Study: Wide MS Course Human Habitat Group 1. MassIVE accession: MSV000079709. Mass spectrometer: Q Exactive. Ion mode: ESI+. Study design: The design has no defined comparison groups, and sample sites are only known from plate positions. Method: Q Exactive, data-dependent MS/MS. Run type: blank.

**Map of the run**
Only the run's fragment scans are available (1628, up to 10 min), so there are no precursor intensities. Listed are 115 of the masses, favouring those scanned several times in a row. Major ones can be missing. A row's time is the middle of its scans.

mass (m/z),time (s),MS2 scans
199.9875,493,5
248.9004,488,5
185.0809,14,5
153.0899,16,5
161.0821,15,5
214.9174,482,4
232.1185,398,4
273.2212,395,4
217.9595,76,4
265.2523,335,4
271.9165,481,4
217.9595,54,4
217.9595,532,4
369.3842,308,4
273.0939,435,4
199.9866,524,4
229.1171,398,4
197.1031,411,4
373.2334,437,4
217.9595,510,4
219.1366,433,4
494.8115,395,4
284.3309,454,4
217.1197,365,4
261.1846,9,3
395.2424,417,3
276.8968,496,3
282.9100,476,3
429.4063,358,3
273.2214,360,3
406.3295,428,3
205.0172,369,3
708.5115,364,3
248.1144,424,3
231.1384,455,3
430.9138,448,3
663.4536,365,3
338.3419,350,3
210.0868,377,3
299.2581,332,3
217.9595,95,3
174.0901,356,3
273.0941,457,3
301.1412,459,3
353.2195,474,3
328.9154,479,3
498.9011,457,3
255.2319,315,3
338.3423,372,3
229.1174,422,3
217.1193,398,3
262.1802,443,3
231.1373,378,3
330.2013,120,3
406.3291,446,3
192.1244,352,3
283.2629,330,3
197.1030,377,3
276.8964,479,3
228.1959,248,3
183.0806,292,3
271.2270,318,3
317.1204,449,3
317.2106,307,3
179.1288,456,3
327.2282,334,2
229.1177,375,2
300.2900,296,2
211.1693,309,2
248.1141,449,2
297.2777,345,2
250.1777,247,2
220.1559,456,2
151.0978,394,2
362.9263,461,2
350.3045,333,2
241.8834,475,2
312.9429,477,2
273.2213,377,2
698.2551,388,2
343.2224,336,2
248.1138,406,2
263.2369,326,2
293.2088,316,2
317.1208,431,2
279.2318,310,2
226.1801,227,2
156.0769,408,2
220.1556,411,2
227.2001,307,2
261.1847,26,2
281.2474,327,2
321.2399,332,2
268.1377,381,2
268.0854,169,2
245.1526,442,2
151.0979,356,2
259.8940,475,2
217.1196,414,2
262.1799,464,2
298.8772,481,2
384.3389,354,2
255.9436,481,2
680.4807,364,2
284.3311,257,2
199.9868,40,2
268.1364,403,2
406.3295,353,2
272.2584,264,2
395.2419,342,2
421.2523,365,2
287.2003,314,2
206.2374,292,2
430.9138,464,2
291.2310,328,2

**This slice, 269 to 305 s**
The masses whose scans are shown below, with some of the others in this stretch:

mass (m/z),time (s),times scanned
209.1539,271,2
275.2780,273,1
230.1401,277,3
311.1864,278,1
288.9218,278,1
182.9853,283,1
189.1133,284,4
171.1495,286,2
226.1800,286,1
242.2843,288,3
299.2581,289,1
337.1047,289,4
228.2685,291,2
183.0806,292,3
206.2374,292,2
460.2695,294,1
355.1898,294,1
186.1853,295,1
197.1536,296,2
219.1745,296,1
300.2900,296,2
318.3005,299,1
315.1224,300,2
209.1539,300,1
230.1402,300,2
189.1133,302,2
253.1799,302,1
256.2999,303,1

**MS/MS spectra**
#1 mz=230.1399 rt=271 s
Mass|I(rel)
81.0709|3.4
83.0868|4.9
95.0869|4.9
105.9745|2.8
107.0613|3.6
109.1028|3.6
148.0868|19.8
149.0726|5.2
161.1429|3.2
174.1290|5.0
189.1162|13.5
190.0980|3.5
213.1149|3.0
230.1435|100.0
Losses from the precursor: NH3 to 213.1149. Low-mass fragments fit 107.0613 C6H7N2+, 81.0709 C6H9+.

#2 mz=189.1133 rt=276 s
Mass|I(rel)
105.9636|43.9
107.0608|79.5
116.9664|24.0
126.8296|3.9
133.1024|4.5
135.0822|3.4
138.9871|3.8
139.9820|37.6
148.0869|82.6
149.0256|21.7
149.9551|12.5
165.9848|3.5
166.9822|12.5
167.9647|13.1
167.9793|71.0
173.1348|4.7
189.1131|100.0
Ion formula C10H13N4+; adduct and structure open. May be an in-source fragment.

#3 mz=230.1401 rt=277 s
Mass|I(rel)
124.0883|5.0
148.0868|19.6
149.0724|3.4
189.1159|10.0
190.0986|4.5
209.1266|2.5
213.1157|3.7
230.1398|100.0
Ion formula C12H16N5+; adduct and structure open. This scan alone may not settle the call. Confidence 0.98.

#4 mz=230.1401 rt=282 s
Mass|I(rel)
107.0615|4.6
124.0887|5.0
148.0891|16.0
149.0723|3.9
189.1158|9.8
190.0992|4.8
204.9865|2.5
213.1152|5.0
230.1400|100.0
Best ion formula, uncertain: C12H16N5+. The call may need more than this one scan.

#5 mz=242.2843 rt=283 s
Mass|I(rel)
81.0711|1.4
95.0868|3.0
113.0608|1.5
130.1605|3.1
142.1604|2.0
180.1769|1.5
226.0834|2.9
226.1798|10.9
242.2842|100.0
Ion formula C16H36N+; adduct and structure open. This scan alone may not settle the call.

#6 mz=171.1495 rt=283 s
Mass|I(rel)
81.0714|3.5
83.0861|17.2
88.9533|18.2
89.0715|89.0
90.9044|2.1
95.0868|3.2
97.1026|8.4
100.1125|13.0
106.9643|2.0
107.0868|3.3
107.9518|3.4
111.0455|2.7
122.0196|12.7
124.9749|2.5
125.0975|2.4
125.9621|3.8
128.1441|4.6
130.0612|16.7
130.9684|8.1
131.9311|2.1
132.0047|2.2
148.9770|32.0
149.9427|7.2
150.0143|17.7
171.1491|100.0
Ion C9H19N2O+, likely [M+H]+ of C9H18N2O; structure open. This scan alone may not settle the call. Confidence 0.87.
Structure candidates for C9H18N2O [M+H]+, most likely first: 1-Cyclohexyl-3-ethylurea, CCNC(=O)NC1CCCCC1, p=11%; other, p=89%

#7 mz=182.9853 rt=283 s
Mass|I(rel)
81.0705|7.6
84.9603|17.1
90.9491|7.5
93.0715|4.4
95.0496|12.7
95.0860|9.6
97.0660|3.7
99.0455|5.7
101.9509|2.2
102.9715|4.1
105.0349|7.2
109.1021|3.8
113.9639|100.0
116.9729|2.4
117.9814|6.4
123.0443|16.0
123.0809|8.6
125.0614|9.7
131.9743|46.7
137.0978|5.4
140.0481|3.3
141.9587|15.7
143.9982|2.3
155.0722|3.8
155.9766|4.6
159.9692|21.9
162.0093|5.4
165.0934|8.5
Likely inorganic or metal-containing ion. Confidence 0.80.

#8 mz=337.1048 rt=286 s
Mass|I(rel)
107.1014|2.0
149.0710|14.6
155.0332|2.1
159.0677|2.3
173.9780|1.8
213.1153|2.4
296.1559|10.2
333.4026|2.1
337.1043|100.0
Ion formula C18H18NaO5+; adduct and structure open. Another ion of the same compound would help confirm this.

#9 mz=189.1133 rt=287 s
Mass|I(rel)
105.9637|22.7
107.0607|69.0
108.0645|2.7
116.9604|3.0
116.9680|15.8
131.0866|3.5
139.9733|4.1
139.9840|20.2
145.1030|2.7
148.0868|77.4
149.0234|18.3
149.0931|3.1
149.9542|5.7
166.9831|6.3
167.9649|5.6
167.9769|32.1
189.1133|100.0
Best ion formula, uncertain: C10H13N4+. The call may need more than this one scan. Confidence 0.84.

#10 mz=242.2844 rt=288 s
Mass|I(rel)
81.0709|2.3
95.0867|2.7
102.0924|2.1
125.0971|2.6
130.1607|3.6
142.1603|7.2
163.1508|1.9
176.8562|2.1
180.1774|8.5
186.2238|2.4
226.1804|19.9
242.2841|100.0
Ion formula C16H36N+; adduct and structure open.

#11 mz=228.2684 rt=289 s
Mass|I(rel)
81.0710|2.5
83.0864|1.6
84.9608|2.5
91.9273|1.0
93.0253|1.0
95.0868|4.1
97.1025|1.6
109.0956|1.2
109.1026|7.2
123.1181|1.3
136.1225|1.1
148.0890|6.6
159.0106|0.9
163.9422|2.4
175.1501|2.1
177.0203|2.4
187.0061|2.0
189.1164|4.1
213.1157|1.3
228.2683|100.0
Best ion formula, uncertain: C15H34N+. This scan alone may not settle the call.

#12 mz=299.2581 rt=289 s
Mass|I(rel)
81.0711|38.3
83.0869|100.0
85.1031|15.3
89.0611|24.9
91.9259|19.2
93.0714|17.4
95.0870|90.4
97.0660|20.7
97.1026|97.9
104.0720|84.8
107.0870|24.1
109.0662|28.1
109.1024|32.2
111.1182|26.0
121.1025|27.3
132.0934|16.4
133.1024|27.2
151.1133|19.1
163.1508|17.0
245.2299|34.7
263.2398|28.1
Best ion formula, uncertain: C18H35O3+. Another ion of the same compound would help confirm this.

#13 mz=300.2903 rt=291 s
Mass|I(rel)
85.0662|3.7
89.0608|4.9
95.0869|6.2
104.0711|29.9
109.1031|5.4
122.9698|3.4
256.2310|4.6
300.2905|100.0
Ion formula C18H38NO2+; adduct and structure open. This scan alone may not settle the call. Confidence 0.93.
Structure candidates for C18H37NO2 [M+H]+, most likely first: 2-[dimethyl(tetradecyl)azaniumyl]acetate, CCCCCCCCCCCCCC[N+](C)(C)CC(=O)[O-], p=27%; other, p=73%

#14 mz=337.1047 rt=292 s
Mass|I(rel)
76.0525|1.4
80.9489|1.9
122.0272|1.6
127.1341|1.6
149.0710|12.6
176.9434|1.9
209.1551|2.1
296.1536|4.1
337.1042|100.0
Best ion formula, uncertain: C18H18NaO5+. Another ion of the same compound would help confirm this.

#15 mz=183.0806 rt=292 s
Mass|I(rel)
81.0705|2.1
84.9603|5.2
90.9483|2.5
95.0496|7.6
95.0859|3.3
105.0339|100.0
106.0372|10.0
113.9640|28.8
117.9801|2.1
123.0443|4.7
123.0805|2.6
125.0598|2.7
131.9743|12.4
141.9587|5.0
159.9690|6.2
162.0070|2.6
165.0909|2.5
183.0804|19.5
Assigned ions: 105.0339 C7H5O+, 95.0496 C6H7O+. Best structure, with high confidence: Benzophenone, O=C(c1ccccc1)c1ccccc1 (C13H10O, [M+H]+). Confidence 0.96. Likely class: Benzene and substituted derivatives.
Structure candidates for C13H10O [M+H]+, most likely first: Benzophenone, O=C(c1ccccc1)c1ccccc1, p=96%; other, p=4%

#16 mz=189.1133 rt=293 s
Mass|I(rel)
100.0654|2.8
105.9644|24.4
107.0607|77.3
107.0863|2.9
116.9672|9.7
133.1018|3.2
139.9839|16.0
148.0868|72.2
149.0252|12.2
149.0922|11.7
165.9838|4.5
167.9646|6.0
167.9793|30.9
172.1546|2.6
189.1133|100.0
Best ion formula, uncertain: C10H13N4+. The call may need more than this one scan. Confidence 0.84.

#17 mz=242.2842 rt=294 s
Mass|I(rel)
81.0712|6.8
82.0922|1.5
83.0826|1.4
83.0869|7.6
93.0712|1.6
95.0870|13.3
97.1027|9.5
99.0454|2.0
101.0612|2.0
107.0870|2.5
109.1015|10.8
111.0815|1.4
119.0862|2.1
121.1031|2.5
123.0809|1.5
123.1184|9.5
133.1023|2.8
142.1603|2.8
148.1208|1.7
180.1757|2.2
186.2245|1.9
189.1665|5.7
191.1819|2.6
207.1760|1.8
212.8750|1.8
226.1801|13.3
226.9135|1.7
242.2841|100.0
Best ion formula, uncertain: C16H36N+.

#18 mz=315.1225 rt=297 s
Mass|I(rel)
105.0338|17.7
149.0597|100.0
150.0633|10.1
Assigned ions: 149.0597 C9H9O2+, 105.0338 C7H5O+. Likely Diethylene glycol dibenzoate, O=C(OCCOCCOC(=O)c1ccccc1)c1ccccc1 or a close isomer (C18H18O5, [M+H]+). Confidence 0.89.
Structure candidates for C18H18O5 [M+H]+, most likely first: Diethylene glycol dibenzoate, O=C(OCCOCCOC(=O)c1ccccc1)c1ccccc1, p=42%; other, p=58%

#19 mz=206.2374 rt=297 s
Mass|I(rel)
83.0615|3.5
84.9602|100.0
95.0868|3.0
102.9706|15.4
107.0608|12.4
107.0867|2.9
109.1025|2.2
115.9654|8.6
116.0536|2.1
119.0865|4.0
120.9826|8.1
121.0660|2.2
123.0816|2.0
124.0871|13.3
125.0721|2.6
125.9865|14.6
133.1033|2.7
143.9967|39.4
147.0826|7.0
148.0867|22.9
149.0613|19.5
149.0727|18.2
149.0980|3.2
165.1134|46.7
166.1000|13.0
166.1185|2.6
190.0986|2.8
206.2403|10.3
Unassigned.

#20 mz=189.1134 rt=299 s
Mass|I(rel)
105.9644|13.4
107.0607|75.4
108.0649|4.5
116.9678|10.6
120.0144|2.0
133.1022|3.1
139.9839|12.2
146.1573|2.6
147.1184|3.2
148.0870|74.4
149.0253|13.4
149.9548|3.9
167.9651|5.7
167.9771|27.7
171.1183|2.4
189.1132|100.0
Ion formula C10H13N4+; adduct and structure open. This scan alone may not settle the call. Confidence 0.97.

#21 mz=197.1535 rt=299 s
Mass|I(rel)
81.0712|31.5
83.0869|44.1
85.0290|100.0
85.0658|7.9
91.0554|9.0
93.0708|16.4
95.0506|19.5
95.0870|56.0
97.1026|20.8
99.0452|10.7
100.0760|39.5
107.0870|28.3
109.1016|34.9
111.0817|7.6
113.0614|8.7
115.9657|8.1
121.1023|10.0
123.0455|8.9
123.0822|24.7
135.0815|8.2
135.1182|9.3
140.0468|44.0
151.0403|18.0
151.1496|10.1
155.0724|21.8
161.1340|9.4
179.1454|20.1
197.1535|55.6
Ion formula C12H21O2+; adduct and structure open. This scan alone may not settle the call. Confidence 0.97.

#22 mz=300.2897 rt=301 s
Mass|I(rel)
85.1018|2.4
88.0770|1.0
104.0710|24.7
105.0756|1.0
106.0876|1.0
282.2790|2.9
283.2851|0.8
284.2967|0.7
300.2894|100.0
Assigned product ions: 106.0876 C4H12NO2+, 104.0710 C4H10NO2+, 88.0770 C4H10NO+, 85.1018 C6H13+. Ion formula C18H38NO2+; adduct and structure open. Confidence 1.00. Likely class: Carboxylic acids and derivatives.

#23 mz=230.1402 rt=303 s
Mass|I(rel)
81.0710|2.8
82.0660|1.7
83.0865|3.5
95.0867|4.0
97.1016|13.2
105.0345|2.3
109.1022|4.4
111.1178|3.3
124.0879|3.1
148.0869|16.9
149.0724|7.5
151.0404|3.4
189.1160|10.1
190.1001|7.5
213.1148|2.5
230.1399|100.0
Best ion formula, uncertain: C12H16N5+. Confidence 0.77. Likely class: Diazines. This scan alone may not settle the call.

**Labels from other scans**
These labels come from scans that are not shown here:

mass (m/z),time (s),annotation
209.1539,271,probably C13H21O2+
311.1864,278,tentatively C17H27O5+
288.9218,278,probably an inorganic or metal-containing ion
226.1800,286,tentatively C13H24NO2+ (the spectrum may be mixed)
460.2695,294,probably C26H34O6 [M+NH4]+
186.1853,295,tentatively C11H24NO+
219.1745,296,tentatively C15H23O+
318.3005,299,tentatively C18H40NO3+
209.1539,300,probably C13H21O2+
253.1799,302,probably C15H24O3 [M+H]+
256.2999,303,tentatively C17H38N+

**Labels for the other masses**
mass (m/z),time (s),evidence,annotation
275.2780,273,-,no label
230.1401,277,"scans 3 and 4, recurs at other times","probably C12H16N5+ (perhaps background, or a peak's tail)"
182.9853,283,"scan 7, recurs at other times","probably an inorganic or metal-containing ion (perhaps background, or a peak's tail)"
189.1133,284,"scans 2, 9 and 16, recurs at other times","probably C10H13N4+ (perhaps background, or a peak's tail)"
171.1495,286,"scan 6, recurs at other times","probably C9H18N2O [M+H]+ (perhaps background, or a peak's tail)"
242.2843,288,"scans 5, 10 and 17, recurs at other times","probably C16H36N+ (perhaps background, or a peak's tail)"
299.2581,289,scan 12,tentatively C18H35O3+
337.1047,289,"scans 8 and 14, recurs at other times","probably C18H18NaO5+ (perhaps background, or a peak's tail)"
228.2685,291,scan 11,tentatively C15H34N+
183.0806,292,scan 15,"Benzophenone, C13H10O [M+H]+, usually a lab contaminant"
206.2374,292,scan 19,no label
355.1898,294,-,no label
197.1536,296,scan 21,probably C12H21O2+
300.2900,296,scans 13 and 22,probably C18H38NO2+
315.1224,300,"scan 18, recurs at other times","likely Diethylene glycol dibenzoate or an isomer, C18H18O5 [M+H]+, usually a lab contaminant (perhaps background, or a peak's tail)"
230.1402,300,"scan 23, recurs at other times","tentatively C12H16N5+ (perhaps background, or a peak's tail)"
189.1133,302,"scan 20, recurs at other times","probably C10H13N4+ (perhaps background, or a peak's tail)"